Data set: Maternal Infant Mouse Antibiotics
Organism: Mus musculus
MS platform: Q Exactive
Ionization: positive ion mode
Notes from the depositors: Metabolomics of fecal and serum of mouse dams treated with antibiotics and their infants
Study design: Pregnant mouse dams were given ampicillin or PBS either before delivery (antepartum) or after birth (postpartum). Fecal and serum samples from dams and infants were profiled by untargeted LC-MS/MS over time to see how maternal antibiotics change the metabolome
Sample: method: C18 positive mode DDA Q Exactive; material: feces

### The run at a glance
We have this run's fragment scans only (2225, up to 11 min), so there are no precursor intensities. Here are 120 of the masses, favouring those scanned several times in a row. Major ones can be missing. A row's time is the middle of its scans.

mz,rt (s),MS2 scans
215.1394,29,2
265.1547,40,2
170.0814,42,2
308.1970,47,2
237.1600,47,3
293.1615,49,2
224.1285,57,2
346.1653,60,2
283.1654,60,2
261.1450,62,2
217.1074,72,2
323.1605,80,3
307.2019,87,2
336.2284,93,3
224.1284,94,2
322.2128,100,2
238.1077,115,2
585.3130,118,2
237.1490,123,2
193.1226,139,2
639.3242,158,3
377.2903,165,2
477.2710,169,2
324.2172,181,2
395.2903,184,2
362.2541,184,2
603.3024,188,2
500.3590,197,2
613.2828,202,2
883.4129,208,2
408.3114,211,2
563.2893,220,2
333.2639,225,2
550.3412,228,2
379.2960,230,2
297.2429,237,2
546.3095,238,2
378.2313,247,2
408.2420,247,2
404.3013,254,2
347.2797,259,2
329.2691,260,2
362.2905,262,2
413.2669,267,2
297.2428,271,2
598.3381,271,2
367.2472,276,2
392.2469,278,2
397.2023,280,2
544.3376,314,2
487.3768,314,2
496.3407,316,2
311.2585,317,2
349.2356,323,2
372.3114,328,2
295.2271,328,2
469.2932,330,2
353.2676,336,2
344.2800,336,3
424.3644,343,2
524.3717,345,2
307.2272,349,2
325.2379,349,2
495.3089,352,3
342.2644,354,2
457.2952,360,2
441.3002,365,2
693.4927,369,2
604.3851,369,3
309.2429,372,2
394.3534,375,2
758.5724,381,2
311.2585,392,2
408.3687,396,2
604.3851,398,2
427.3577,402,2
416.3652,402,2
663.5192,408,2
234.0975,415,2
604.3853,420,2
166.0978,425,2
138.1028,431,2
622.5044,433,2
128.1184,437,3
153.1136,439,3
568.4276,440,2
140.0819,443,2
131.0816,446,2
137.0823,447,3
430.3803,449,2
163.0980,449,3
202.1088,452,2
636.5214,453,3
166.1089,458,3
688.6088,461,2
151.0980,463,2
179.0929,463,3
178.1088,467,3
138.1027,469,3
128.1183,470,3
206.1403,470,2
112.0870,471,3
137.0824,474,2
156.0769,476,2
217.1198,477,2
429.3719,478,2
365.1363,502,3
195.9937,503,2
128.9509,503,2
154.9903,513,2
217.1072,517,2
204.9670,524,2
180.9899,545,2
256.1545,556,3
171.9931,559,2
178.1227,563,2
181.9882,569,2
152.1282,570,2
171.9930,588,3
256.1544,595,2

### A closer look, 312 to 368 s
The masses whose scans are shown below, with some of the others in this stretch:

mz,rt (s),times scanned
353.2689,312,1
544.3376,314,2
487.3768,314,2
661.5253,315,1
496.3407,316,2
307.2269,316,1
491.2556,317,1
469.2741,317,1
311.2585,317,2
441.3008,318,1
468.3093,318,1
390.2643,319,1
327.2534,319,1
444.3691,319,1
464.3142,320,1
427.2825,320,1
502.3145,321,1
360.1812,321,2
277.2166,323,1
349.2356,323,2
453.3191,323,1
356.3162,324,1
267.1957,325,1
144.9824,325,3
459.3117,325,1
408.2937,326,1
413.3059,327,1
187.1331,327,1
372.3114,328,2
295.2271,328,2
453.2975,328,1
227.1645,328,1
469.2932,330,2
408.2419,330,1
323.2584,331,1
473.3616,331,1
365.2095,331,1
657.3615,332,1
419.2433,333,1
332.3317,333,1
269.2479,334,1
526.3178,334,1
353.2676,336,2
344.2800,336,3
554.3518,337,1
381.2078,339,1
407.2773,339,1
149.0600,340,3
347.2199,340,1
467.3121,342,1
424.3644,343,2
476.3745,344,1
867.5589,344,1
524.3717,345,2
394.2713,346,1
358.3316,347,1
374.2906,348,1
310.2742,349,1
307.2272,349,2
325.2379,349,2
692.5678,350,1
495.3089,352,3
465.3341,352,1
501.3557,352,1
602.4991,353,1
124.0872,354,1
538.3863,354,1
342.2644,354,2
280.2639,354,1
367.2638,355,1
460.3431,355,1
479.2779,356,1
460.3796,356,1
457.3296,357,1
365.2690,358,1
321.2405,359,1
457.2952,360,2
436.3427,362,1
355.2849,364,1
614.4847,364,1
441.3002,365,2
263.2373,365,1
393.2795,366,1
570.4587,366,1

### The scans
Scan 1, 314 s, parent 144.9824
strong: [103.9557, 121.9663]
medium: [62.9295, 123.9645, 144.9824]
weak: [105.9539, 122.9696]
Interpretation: Likely inorganic or metal-containing ion.

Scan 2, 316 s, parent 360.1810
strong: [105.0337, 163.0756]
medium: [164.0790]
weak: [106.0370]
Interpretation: Tentatively Di(propylene glycol) dibenzoate, CC(COCC(C)OC(=O)c1ccccc1)OC(=O)c1ccccc1 (C20H22O5, [M+NH4]+). Class: Benzene and substituted derivatives.
Candidates for C20H22O5 [M+NH4]+, with the chance of each: Di(propylene glycol) dibenzoate, CC(COCC(C)OC(=O)c1ccccc1)OC(=O)c1ccccc1 0.63 | 2-(2-benzoyloxypropoxy)propyl benzoate, CC(COC(=O)c1ccccc1)OCC(C)OC(=O)c1ccccc1 0.14 | 2-(1-benzoyloxypropan-2-yloxy)propyl benzoate, CC(COC(=O)c1ccccc1)OC(C)COC(=O)c1ccccc1 0.06 | 3-(3-benzoyloxypropoxy)propyl benzoate, O=C(OCCCOCCCOC(=O)c1ccccc1)c1ccccc1 0.04 | none of these 0.13
Annotated peaks: m/z 163.0756 C10H11O2+ | m/z 105.0337 C7H5O+

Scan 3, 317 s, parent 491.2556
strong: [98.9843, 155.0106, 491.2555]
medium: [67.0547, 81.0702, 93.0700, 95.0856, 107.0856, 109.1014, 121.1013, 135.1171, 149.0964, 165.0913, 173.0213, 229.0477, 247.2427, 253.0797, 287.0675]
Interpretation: C24H40N2NaO5S+; most likely C24H40N2O5S as [M+Na]+. No structure assigned. Another ion of the same compound would help confirm this.
Annotated peaks: m/z 491.2555 precursor | m/z 287.0675 C9H16N2NaO5S+ | m/z 247.2427 C18H31+ | m/z 229.0477 C11H10NaO4+ | m/z 173.0213 C8H6NaO3+ | m/z 165.0913 C10H13O2+ | m/z 149.0964 C10H13O+ | m/z 135.1171 C10H15+ | m/z 109.1014 C8H13+ | m/z 107.0856 C8H11+ | m/z 95.0856 C7H11+ | m/z 93.0700 C7H9+ | m/z 81.0702 C6H9+ | m/z 67.0547 C5H7+

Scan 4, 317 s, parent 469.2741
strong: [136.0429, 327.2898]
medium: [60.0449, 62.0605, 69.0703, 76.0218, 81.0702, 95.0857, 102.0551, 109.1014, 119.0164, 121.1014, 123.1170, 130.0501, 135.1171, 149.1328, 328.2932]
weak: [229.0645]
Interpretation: Comes out with scan 3, and the two masses fit one molecule, C24H40N2O5S, as [M+Na]+ there and [M+H]+ here. The ion is then C24H41N2O5S+.
Candidates for C24H40N2O5S [M+H]+, with the chance of each: COC(=O)C(CSCC=C(C)CCC=C(C)CCC=C(C)C)NC(=O)C(CO)NC(C)=O (in silico) 0.17 | none of these 0.83
Annotated peaks: m/z 327.2898 C20H39O3+ | m/z 149.1328 C11H17+ | m/z 136.0429 C4H10NO2S+ | m/z 135.1171 C10H15+ | m/z 130.0501 C5H8NO3+ | m/z 123.1170 C9H15+ | m/z 119.0164 C4H7O2S+ | m/z 109.1014 C8H13+ | m/z 102.0551 C4H8NO2+ | m/z 95.0857 C7H11+ | m/z 81.0702 C6H9+ | m/z 76.0218 C2H6NS+ | m/z 69.0703 C5H9+ | m/z 62.0605 C2H8NO+ | m/z 60.0449 C2H6NO+

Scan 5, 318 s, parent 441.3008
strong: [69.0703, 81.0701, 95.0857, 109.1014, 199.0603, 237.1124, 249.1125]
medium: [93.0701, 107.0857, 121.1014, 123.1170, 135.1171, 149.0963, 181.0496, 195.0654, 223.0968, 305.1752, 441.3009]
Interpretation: C28H41O4+; most likely C28H40O4 as [M+H]+. No structure assigned.
Candidates for C28H40O4 [M+H]+, with the chance of each: CC(C)=CCCC(C)=CCC1(CC=C(C)C)C(=O)C(CC=C(C)C)=C(O)C(C(=O)O)=C1C 0.05 | CC(=O)C1=C(O)C2(CC=C(C)C)CC(CC=C(C)C)C(C)(C)C(CC=C(C)C)(C1=O)C2=O 0.04 | CC(C)=CCC(=O)C1=C(O)C2(C)CC(CC=C(C)C)C(C)(C)C(CC=C(C)C)(C1=O)C2=O 0.04 | CC(=O)c1c(O)cc(OCC=C(C)CCC=C(C)C)c(CC=C(C)CCC=C(C)C)c1O 0.03 | none of these 0.84
Annotated peaks: m/z 441.3009 precursor | m/z 305.1752 C18H25O4+ | m/z 249.1125 C14H17O4+ | m/z 237.1124 C13H17O4+ | m/z 223.0968 C12H15O4+ | m/z 195.0654 C10H11O4+ | m/z 181.0496 C9H9O4+ | m/z 149.0963 C10H13O+ | m/z 135.1171 C10H15+ | m/z 123.1170 C9H15+ | m/z 109.1014 C8H13+ | m/z 107.0857 C8H11+ | m/z 95.0857 C7H11+ | m/z 93.0701 C7H9+ | m/z 81.0701 C6H9+ | m/z 69.0703 C5H9+

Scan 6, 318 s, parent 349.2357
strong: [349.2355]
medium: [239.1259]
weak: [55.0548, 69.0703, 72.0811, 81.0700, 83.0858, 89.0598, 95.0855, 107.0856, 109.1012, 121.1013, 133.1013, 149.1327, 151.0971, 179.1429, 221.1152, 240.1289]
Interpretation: C19H34NaO4+; most likely C19H34O4 as [M+Na]+. No structure assigned. Another ion of the same compound would help confirm this.
Annotated peaks: m/z 349.2355 precursor | m/z 239.1259 C11H20NaO4+ | m/z 221.1152 C11H18NaO3+ | m/z 179.1429 C12H19O+ | m/z 151.0971 C6H15O4+ | m/z 149.1327 C11H17+ | m/z 133.1013 C10H13+ | m/z 109.1012 C8H13+ | m/z 107.0856 C8H11+ | m/z 95.0855 C7H11+ | m/z 83.0858 C6H11+ | m/z 81.0700 C6H9+ | m/z 69.0703 C5H9+ | m/z 55.0548 C4H7+

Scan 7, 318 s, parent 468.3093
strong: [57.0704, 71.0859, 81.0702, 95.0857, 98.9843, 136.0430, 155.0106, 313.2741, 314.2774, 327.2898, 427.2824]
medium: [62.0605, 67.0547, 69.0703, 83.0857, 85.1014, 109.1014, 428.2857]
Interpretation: Composition C22H47NO7P+; not identified further. Class: Glycerophospholipids.
Annotated peaks: m/z 427.2824 C20H44O7P+ (C2H3N lost) | m/z 327.2898 C20H39O3+ | m/z 313.2741 C19H37O3+ | m/z 155.0106 C3H8O5P+ | m/z 109.1014 C8H13+ | m/z 98.9843 H4O4P+ | m/z 95.0857 C7H11+ | m/z 85.1014 C6H13+ | m/z 83.0857 C6H11+ | m/z 81.0702 C6H9+ | m/z 71.0859 C5H11+ | m/z 69.0703 C5H9+ | m/z 67.0547 C5H7+ | m/z 62.0605 C2H8NO+ | m/z 57.0704 C4H9+

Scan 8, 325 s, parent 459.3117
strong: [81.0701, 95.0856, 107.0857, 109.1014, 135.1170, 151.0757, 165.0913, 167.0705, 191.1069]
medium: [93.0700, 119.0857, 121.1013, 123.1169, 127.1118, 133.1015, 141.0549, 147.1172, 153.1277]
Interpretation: Composition C28H43O5+; not identified further. Class: Prenol lipids.
Annotated peaks: m/z 191.1069 C12H15O2+ | m/z 167.0705 C9H11O3+ | m/z 165.0913 C10H13O2+ | m/z 153.1277 C10H17O+ | m/z 151.0757 C9H11O2+ | m/z 147.1172 C11H15+ | m/z 141.0549 C7H9O3+ | m/z 135.1170 C10H15+ | m/z 133.1015 C10H13+ | m/z 127.1118 C8H15O+ | m/z 123.1169 C9H15+ | m/z 119.0857 C9H11+ | m/z 109.1014 C8H13+ | m/z 107.0857 C8H11+ | m/z 95.0856 C7H11+ | m/z 93.0700 C7H9+ | m/z 81.0701 C6H9+

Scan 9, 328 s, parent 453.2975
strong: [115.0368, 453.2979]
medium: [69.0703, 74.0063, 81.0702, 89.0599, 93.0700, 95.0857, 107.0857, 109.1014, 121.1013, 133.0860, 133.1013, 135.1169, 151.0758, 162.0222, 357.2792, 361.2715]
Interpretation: Ion formula probably C22H46O7P+. Another ion of the same compound would help confirm this.

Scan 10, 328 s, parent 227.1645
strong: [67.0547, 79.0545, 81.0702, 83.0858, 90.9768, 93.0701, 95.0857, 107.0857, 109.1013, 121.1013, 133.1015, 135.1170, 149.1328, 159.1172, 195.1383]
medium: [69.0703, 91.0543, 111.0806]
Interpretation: C13H23O3+; most likely C13H22O3 as [M+H]+. No structure assigned.
Annotated peaks: m/z 195.1383 C12H19O2+ (CH4O lost) | m/z 159.1172 C12H15+ | m/z 149.1328 C11H17+ (C2H6O3 lost) | m/z 135.1170 C10H15+ (C3H8O3 lost) | m/z 133.1015 C10H13+ | m/z 111.0806 C7H11O+ | m/z 109.1013 C8H13+ | m/z 107.0857 C8H11+ | m/z 95.0857 C7H11+ | m/z 93.0701 C7H9+ | m/z 91.0543 C7H7+ | m/z 83.0858 C6H11+ | m/z 81.0702 C6H9+ | m/z 79.0545 C6H7+ | m/z 69.0703 C5H9+ | m/z 67.0547 C5H7+

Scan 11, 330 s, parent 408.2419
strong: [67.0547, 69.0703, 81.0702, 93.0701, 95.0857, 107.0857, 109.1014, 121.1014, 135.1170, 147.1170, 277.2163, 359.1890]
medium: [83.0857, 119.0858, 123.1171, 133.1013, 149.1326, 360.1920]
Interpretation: C19H38NO6S+; most likely C19H34O6S as [M+NH4]+. No structure assigned. This scan alone may not settle the call.
Annotated peaks: m/z 359.1890 C18H31O5S+ | m/z 277.2163 C18H29O2+ | m/z 149.1326 C11H17+ | m/z 147.1170 C11H15+ | m/z 135.1170 C10H15+ | m/z 133.1013 C10H13+ | m/z 123.1171 C9H15+ | m/z 119.0858 C9H11+ | m/z 109.1014 C8H13+ | m/z 107.0857 C8H11+ | m/z 95.0857 C7H11+ | m/z 93.0701 C7H9+ | m/z 83.0857 C6H11+ | m/z 81.0702 C6H9+ | m/z 69.0703 C5H9+ | m/z 67.0547 C5H7+

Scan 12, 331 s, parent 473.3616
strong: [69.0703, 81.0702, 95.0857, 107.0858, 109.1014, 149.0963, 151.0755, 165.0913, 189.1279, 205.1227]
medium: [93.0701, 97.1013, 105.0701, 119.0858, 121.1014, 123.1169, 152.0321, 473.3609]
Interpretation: Low-mass fragments fit 165.0913 C10H13O2+, 151.0755 C9H11O2+, 149.0963 C10H13O+, 123.1169 C9H15+, 119.0858 C9H11+, 109.1014 C8H13+, 107.0858 C8H11+, 105.0701 C8H9+, 97.1013 C7H13+, 95.0857 C7H11+, 93.0701 C7H9+, 81.0702 C6H9+, 69.0703 C5H9+.

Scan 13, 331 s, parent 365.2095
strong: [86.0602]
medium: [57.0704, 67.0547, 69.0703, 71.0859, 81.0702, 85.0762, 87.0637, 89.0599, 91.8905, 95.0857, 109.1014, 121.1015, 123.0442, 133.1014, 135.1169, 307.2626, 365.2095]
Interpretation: Ion formula probably C19H34KO4+. Another ion of the same compound would help confirm this. Much of the strong signal is not assigned to this ion.

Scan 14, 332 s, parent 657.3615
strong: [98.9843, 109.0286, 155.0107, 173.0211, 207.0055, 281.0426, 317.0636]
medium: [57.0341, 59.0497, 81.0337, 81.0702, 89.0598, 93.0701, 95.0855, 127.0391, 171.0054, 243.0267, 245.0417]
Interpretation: Low-mass fragments fit 127.0391 C6H7O3+, 109.0286 C6H5O2+, 95.0855 C7H11+, 93.0701 C7H9+, 89.0598 C4H9O2+, 81.0702 C6H9+, 81.0337 C5H5O+, 59.0497 C3H7O+. Candidate ion formulas, none certain: C30H58O13P+, score 0.30; C35H54NaO10+, score 0.13.

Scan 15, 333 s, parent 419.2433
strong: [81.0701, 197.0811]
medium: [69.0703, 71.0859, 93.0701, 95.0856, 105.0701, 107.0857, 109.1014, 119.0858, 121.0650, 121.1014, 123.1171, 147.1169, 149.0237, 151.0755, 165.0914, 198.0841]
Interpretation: Ion formula probably C24H35O6+.
Annotated peaks: m/z 197.0811 C10H13O4+ | m/z 165.0914 C10H13O2+ | m/z 151.0755 C9H11O2+ | m/z 149.0237 C8H5O3+ | m/z 147.1169 C11H15+ | m/z 123.1171 C9H15+ | m/z 121.0650 C8H9O+ | m/z 119.0858 C9H11+ | m/z 109.1014 C8H13+ | m/z 107.0857 C8H11+ | m/z 105.0701 C8H9+ | m/z 95.0856 C7H11+ | m/z 93.0701 C7H9+ | m/z 81.0701 C6H9+ | m/z 71.0859 C5H11+ | m/z 69.0703 C5H9+

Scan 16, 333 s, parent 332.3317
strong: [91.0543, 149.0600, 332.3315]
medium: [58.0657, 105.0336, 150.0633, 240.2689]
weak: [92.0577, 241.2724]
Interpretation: Composition C23H42N+; not identified further.

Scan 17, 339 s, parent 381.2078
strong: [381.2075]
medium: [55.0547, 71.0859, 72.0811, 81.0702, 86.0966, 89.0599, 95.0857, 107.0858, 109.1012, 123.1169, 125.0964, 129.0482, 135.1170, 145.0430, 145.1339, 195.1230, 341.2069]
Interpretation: Low-mass fragments fit 145.1339 C7H17N2O+, 135.1170 C10H15+, 125.0964 C8H13O+, 123.1169 C9H15+, 109.1012 C8H13+, 107.0858 C8H11+, 95.0857 C7H11+, 89.0599 C4H9O2+, 86.0966 C5H12N+, 81.0702 C6H9+, 72.0811 C4H10N+, 71.0859 C5H11+, 55.0547 C4H7+.

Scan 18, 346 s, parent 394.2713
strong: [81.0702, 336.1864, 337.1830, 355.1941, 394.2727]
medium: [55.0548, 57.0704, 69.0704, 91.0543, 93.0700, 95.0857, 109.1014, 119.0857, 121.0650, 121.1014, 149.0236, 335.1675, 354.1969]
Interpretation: Ion formula probably C24H37NNaO2+. Another ion of the same compound would help confirm this.

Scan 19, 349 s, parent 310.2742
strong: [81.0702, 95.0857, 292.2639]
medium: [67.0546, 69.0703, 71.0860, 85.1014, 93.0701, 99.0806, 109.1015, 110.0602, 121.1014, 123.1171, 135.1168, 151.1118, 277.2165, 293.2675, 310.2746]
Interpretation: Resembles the [M+H]+ spectrum of rosiptor (C=C1CCC2C(CN)C(C3(C)CCC(O)CC3CO)CCC12C, m/z 322.2741); the precursor differs by -C. So [M+H]+ of C19H35NO2. The scaffold is a hypothesis.
Annotated peaks: m/z 310.2746 precursor | m/z 292.2639 C19H34NO+ (H2O lost) | m/z 151.1118 C10H15O+ | m/z 135.1168 C10H15+ | m/z 123.1171 C9H15+ | m/z 109.1015 C8H13+ | m/z 99.0806 C6H11O+ | m/z 95.0857 C7H11+ | m/z 93.0701 C7H9+ | m/z 85.1014 C6H13+ | m/z 81.0702 C6H9+ | m/z 71.0860 C5H11+ | m/z 69.0703 C5H9+ | m/z 67.0546 C5H7+

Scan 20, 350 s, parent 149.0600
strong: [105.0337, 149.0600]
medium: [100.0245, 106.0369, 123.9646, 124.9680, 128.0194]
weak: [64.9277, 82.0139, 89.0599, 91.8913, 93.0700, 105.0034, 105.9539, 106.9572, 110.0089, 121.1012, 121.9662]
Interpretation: C9H9O2+; most likely C9H8O2 as [M+H]+. No structure assigned.
Candidates for C9H8O2 [M+H]+, with the chance of each: Vinyl benzoate, C=COC(=O)c1ccccc1 0.20 | Cinnamic acid, O=C(O)C=Cc1ccccc1 0.05 | none of these 0.75
Annotated peaks: m/z 149.0600 precursor | m/z 105.0337 C7H5O+ (C2H4O lost)

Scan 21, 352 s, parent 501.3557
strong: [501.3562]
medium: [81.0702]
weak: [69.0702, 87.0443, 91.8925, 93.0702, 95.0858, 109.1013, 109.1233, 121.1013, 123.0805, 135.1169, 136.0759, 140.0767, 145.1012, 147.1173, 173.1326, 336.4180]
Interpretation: C29H50NaO5+; most likely C29H50O5 as [M+Na]+. No structure assigned. Class: Prenol lipids. Another ion of the same compound would help confirm this.
Annotated peaks: m/z 501.3562 precursor | m/z 173.1326 C13H17+ | m/z 147.1173 C11H15+ | m/z 145.1012 C11H13+ | m/z 135.1169 C10H15+ | m/z 123.0805 C8H11O+ | m/z 109.1013 C8H13+ | m/z 95.0858 C7H11+ | m/z 93.0702 C7H9+ | m/z 87.0443 C4H7O2+ | m/z 81.0702 C6H9+ | m/z 69.0702 C5H9+

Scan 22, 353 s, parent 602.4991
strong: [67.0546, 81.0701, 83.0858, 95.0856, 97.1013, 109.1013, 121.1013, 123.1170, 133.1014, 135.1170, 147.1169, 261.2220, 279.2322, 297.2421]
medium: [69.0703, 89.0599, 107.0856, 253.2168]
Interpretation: Composition C34H68NO7+; not identified further.
Annotated peaks: m/z 297.2421 C18H33O3+ | m/z 279.2322 C18H31O2+ | m/z 261.2220 C18H29O+ | m/z 253.2168 C16H29O2+ | m/z 147.1169 C11H15+ | m/z 135.1170 C10H15+ | m/z 133.1014 C10H13+ | m/z 123.1170 C9H15+ | m/z 109.1013 C8H13+ | m/z 107.0856 C8H11+ | m/z 97.1013 C7H13+ | m/z 95.0856 C7H11+ | m/z 83.0858 C6H11+ | m/z 81.0701 C6H9+ | m/z 69.0703 C5H9+ | m/z 67.0546 C5H7+

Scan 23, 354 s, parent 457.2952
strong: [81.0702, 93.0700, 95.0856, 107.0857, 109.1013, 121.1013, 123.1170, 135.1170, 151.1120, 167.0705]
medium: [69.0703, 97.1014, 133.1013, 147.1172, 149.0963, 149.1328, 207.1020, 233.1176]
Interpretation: Ion formula probably C28H41O5+.
Annotated peaks: m/z 233.1176 C14H17O3+ | m/z 207.1020 C12H15O3+ | m/z 167.0705 C9H11O3+ | m/z 151.1120 C10H15O+ | m/z 149.1328 C11H17+ | m/z 149.0963 C10H13O+ | m/z 147.1172 C11H15+ | m/z 135.1170 C10H15+ | m/z 133.1013 C10H13+ | m/z 123.1170 C9H15+ | m/z 109.1013 C8H13+ | m/z 107.0857 C8H11+ | m/z 97.1014 C7H13+ | m/z 95.0856 C7H11+ | m/z 93.0700 C7H9+ | m/z 81.0702 C6H9+ | m/z 69.0703 C5H9+

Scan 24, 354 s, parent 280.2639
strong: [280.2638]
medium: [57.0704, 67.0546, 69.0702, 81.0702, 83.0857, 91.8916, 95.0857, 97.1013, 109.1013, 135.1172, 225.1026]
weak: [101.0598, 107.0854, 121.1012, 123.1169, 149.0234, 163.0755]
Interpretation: Composition C18H34NO+; not identified further.
Annotated peaks: m/z 280.2638 precursor | m/z 135.1172 C10H15+ | m/z 123.1169 C9H15+ | m/z 109.1013 C8H13+ | m/z 107.0854 C8H11+ | m/z 97.1013 C7H13+ | m/z 95.0857 C7H11+ | m/z 83.0857 C6H11+ | m/z 81.0702 C6H9+ | m/z 69.0702 C5H9+ | m/z 67.0546 C5H7+ | m/z 57.0704 C4H9+

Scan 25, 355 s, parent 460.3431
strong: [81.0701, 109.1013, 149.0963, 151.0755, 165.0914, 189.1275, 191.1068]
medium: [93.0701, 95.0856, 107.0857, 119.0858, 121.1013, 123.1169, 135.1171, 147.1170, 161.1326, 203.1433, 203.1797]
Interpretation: Ion formula probably C28H46NO4+. Another ion of the same compound would help confirm this.
Annotated peaks: m/z 203.1797 C15H23+ | m/z 203.1433 C14H19O+ | m/z 191.1068 C12H15O2+ | m/z 189.1275 C13H17O+ | m/z 165.0914 C10H13O2+ | m/z 161.1326 C12H17+ | m/z 151.0755 C9H11O2+ | m/z 149.0963 C10H13O+ | m/z 147.1170 C11H15+ | m/z 135.1171 C10H15+ | m/z 123.1169 C9H15+ | m/z 119.0858 C9H11+ | m/z 109.1013 C8H13+ | m/z 107.0857 C8H11+ | m/z 95.0856 C7H11+ | m/z 93.0701 C7H9+ | m/z 81.0701 C6H9+

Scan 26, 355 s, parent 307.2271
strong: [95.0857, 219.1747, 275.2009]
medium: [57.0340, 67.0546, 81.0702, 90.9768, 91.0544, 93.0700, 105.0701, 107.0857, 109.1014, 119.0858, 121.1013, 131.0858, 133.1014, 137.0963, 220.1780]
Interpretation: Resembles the [M+H]+ spectrum of 14-(hydroxymethyl)-5,9-dimethyltetracyclo[11.2.1.0,.0,]hexadecan-5-ol (CC1(O)CCCC2(C)C1CCC13CC(CO)C(CCC12)C3, m/z 293.2475); the precursor differs by +O -H2. That gives C19H30O3 ([M+H]+). The scaffold is a hypothesis.
Annotated peaks: m/z 219.1747 C15H23O+ (C4H8O2 lost) | m/z 137.0963 C9H13O+ | m/z 133.1014 C10H13+ | m/z 131.0858 C10H11+ | m/z 119.0858 C9H11+ | m/z 109.1014 C8H13+ | m/z 107.0857 C8H11+ | m/z 105.0701 C8H9+ | m/z 95.0857 C7H11+ | m/z 93.0700 C7H9+ | m/z 91.0544 C7H7+ | m/z 81.0702 C6H9+ | m/z 67.0546 C5H7+

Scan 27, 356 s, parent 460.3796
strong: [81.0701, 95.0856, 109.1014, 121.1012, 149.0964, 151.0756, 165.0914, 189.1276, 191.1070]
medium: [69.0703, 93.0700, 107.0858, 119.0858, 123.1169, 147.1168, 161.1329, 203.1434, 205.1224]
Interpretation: C29H50NO3+; most likely C29H46O3 as [M+NH4]+. No structure assigned.
Annotated peaks: m/z 205.1224 C13H17O2+ | m/z 203.1434 C14H19O+ | m/z 191.1070 C12H15O2+ | m/z 189.1276 C13H17O+ | m/z 165.0914 C10H13O2+ | m/z 161.1329 C12H17+ | m/z 151.0756 C9H11O2+ | m/z 149.0964 C10H13O+ | m/z 147.1168 C11H15+ | m/z 123.1169 C9H15+ | m/z 119.0858 C9H11+ | m/z 109.1014 C8H13+ | m/z 107.0858 C8H11+ | m/z 95.0856 C7H11+ | m/z 93.0700 C7H9+ | m/z 81.0701 C6H9+ | m/z 69.0703 C5H9+

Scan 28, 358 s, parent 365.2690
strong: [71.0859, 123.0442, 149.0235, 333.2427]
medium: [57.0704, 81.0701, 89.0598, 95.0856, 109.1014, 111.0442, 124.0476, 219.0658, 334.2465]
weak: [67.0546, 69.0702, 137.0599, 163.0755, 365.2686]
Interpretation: C22H37O4+; most likely C22H36O4 as [M+H]+. No structure assigned.
Annotated peaks: m/z 365.2686 precursor | m/z 333.2427 C21H33O3+ (CH4O lost) | m/z 163.0755 C10H11O2+ | m/z 149.0235 C8H5O3+ | m/z 137.0599 C8H9O2+ | m/z 123.0442 C7H7O2+ | m/z 111.0442 C6H7O2+ | m/z 109.1014 C8H13+ | m/z 95.0856 C7H11+ | m/z 81.0701 C6H9+ | m/z 71.0859 C5H11+ | m/z 69.0702 C5H9+ | m/z 67.0546 C5H7+ | m/z 57.0704 C4H9+

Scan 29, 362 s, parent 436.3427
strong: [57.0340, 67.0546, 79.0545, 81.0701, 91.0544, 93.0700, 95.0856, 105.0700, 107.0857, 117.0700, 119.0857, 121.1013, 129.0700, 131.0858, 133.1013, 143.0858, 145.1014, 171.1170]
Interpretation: Composition C26H46NO4+; not identified further.
Annotated peaks: m/z 171.1170 C13H15+ | m/z 145.1014 C11H13+ | m/z 143.0858 C11H11+ | m/z 133.1013 C10H13+ | m/z 131.0858 C10H11+ | m/z 129.0700 C10H9+ | m/z 119.0857 C9H11+ | m/z 117.0700 C9H9+ | m/z 107.0857 C8H11+ | m/z 105.0700 C8H9+ | m/z 95.0856 C7H11+ | m/z 93.0700 C7H9+ | m/z 91.0544 C7H7+ | m/z 81.0701 C6H9+ | m/z 79.0545 C6H7+ | m/z 67.0546 C5H7+ | m/z 57.0340 C3H5O+

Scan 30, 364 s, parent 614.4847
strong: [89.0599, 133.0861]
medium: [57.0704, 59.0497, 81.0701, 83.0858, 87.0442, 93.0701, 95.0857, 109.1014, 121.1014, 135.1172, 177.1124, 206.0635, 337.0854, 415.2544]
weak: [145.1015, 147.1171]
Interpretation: C31H68NO10+; most likely C31H64O10 as [M+NH4]+. No structure assigned. Class: Organooxygen compounds.
Candidates for C31H64O10 [M+NH4]+, with the chance of each: CCCCCCCCCCCCCOCCOCCOCCOCCOCCOCCOCCOCCOCCO 0.18 | none of these 0.82
Annotated peaks: m/z 415.2544 C18H39O10+ | m/z 177.1124 C8H17O4+ | m/z 147.1171 C11H15+ | m/z 135.1172 C10H15+ | m/z 133.0861 C6H13O3+ | m/z 109.1014 C8H13+ | m/z 95.0857 C7H11+ | m/z 93.0701 C7H9+ | m/z 89.0599 C4H9O2+ | m/z 87.0442 C4H7O2+ | m/z 83.0858 C6H11+ | m/z 81.0701 C6H9+ | m/z 59.0497 C3H7O+ | m/z 57.0704 C4H9+

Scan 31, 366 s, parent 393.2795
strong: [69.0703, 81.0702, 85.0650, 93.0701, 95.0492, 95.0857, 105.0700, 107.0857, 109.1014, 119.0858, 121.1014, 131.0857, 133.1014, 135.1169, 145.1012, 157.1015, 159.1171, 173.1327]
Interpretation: C27H37O2+; most likely C27H36O2 as [M+H]+. No structure assigned. Class: Prenol lipids.
Candidates for C27H36O2 [M+H]+, with the chance of each: 3-hydroxy-10'-apo-alpha-carotenal, CC(C=CC=O)=CC=CC=C(C)C=CC=C(C)C=CC1C(C)=CC(O)CC1(C)C 0.37 | none of these 0.63
Annotated peaks: m/z 173.1327 C13H17+ | m/z 159.1171 C12H15+ | m/z 157.1015 C12H13+ | m/z 145.1012 C11H13+ | m/z 135.1169 C10H15+ | m/z 133.1014 C10H13+ | m/z 131.0857 C10H11+ | m/z 119.0858 C9H11+ | m/z 109.1014 C8H13+ | m/z 107.0857 C8H11+ | m/z 105.0700 C8H9+ | m/z 95.0857 C7H11+ | m/z 95.0492 C6H7O+ | m/z 93.0701 C7H9+ | m/z 85.0650 C5H9O+ | m/z 81.0702 C6H9+ | m/z 69.0703 C5H9+

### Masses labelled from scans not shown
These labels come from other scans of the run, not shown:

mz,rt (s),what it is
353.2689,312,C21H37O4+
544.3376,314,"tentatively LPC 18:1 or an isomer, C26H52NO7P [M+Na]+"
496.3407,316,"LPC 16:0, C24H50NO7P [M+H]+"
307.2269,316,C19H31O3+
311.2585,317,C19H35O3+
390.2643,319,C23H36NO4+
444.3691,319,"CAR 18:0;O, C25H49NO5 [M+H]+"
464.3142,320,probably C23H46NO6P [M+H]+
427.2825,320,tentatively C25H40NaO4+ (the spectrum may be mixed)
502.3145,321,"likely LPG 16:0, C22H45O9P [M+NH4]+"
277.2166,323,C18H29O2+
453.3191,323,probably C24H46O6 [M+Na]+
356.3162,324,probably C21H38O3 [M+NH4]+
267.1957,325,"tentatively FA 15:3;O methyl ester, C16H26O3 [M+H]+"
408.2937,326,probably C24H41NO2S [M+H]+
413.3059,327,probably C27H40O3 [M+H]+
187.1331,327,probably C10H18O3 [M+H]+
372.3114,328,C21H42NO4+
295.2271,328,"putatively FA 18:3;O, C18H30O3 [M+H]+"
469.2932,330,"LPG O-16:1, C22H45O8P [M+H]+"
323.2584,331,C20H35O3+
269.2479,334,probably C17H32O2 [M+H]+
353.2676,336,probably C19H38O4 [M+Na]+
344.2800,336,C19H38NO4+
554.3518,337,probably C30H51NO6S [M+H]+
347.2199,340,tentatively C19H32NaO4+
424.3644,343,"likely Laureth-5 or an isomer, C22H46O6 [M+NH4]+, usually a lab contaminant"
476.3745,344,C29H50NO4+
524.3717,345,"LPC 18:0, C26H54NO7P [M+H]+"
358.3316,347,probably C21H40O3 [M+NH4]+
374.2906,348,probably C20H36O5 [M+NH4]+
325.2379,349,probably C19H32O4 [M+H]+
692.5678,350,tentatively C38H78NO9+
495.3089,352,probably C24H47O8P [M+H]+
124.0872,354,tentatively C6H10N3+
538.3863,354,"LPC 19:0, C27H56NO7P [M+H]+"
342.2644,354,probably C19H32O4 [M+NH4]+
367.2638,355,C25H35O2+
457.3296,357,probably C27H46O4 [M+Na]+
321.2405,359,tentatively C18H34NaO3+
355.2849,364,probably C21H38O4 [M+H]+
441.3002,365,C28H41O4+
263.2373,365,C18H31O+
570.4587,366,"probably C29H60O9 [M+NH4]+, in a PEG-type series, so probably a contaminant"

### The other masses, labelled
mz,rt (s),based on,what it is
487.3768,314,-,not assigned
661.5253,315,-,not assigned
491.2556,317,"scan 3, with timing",probably [M+Na]+ of the molecule that gives 469.2741 (C24H40N2O5S)
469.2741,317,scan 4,probably C24H40N2O5S [M+H]+
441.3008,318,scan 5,probably C28H40O4 [M+H]+
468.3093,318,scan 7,C22H47NO7P+
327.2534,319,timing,probably [M+H]+ of the molecule that gives 349.2356 (C19H34O4)
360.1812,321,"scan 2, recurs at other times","tentatively Di(propylene glycol) dibenzoate, C20H22O5 [M+NH4]+, usually a lab contaminant (perhaps background, or a peak's tail)"
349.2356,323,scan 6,probably C19H34O4 [M+Na]+
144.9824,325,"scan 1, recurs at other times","probably an inorganic or metal-containing ion (perhaps background, or a peak's tail)"
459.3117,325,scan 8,C28H43O5+
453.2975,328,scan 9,tentatively C22H46O7P+
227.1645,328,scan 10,probably C13H22O3 [M+H]+
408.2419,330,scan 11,probably C19H34O6S [M+NH4]+
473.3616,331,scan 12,not assigned
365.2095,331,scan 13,tentatively C19H34KO4+ (the spectrum may be mixed)
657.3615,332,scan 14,not assigned
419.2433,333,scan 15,tentatively C24H35O6+
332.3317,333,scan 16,probably C23H42N+
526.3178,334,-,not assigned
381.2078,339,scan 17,not assigned
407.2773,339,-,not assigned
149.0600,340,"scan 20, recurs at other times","probably C9H8O2 [M+H]+ (perhaps background, or a peak's tail)"
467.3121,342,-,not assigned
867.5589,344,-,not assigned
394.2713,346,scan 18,tentatively C24H37NNaO2+
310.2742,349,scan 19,probably C19H35NO2 [M+H]+
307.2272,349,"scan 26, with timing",probably [M+H-H2O]+ of the molecule that gives 325.2379 (C19H32O4)
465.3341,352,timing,probably [M+Na]+ of the molecule that gives 460.3796 (C29H46O3)
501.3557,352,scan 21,probably C29H50O5 [M+Na]+
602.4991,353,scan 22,C34H68NO7+
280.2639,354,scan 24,C18H34NO+
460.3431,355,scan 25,tentatively C28H46NO4+
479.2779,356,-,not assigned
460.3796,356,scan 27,probably C29H46O3 [M+NH4]+
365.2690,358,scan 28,probably C22H36O4 [M+H]+
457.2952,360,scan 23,tentatively C28H41O5+
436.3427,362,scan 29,C26H46NO4+
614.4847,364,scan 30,"probably C31H64O10 [M+NH4]+, in a PEG-type series, so probably a contaminant"
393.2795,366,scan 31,probably C27H36O2 [M+H]+

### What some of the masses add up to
- At 317 s, 2 masses probably come from one molecule, C24H40N2O5S: 469.2741 [M+H]+ and 491.2556 [M+Na]+.
- At 323 s, 2 masses probably come from one molecule, C19H34O4: 349.2356 [M+Na]+ and 327.2534 [M+H]+.
- At 349 s, 2 masses probably come from one molecule, C19H32O4: 325.2379 [M+H]+ and 307.2272 [M+H-H2O]+.
- At 356 s, 2 masses probably come from one molecule, C29H46O3: 460.3796 [M+NH4]+ and 465.3341 [M+Na]+.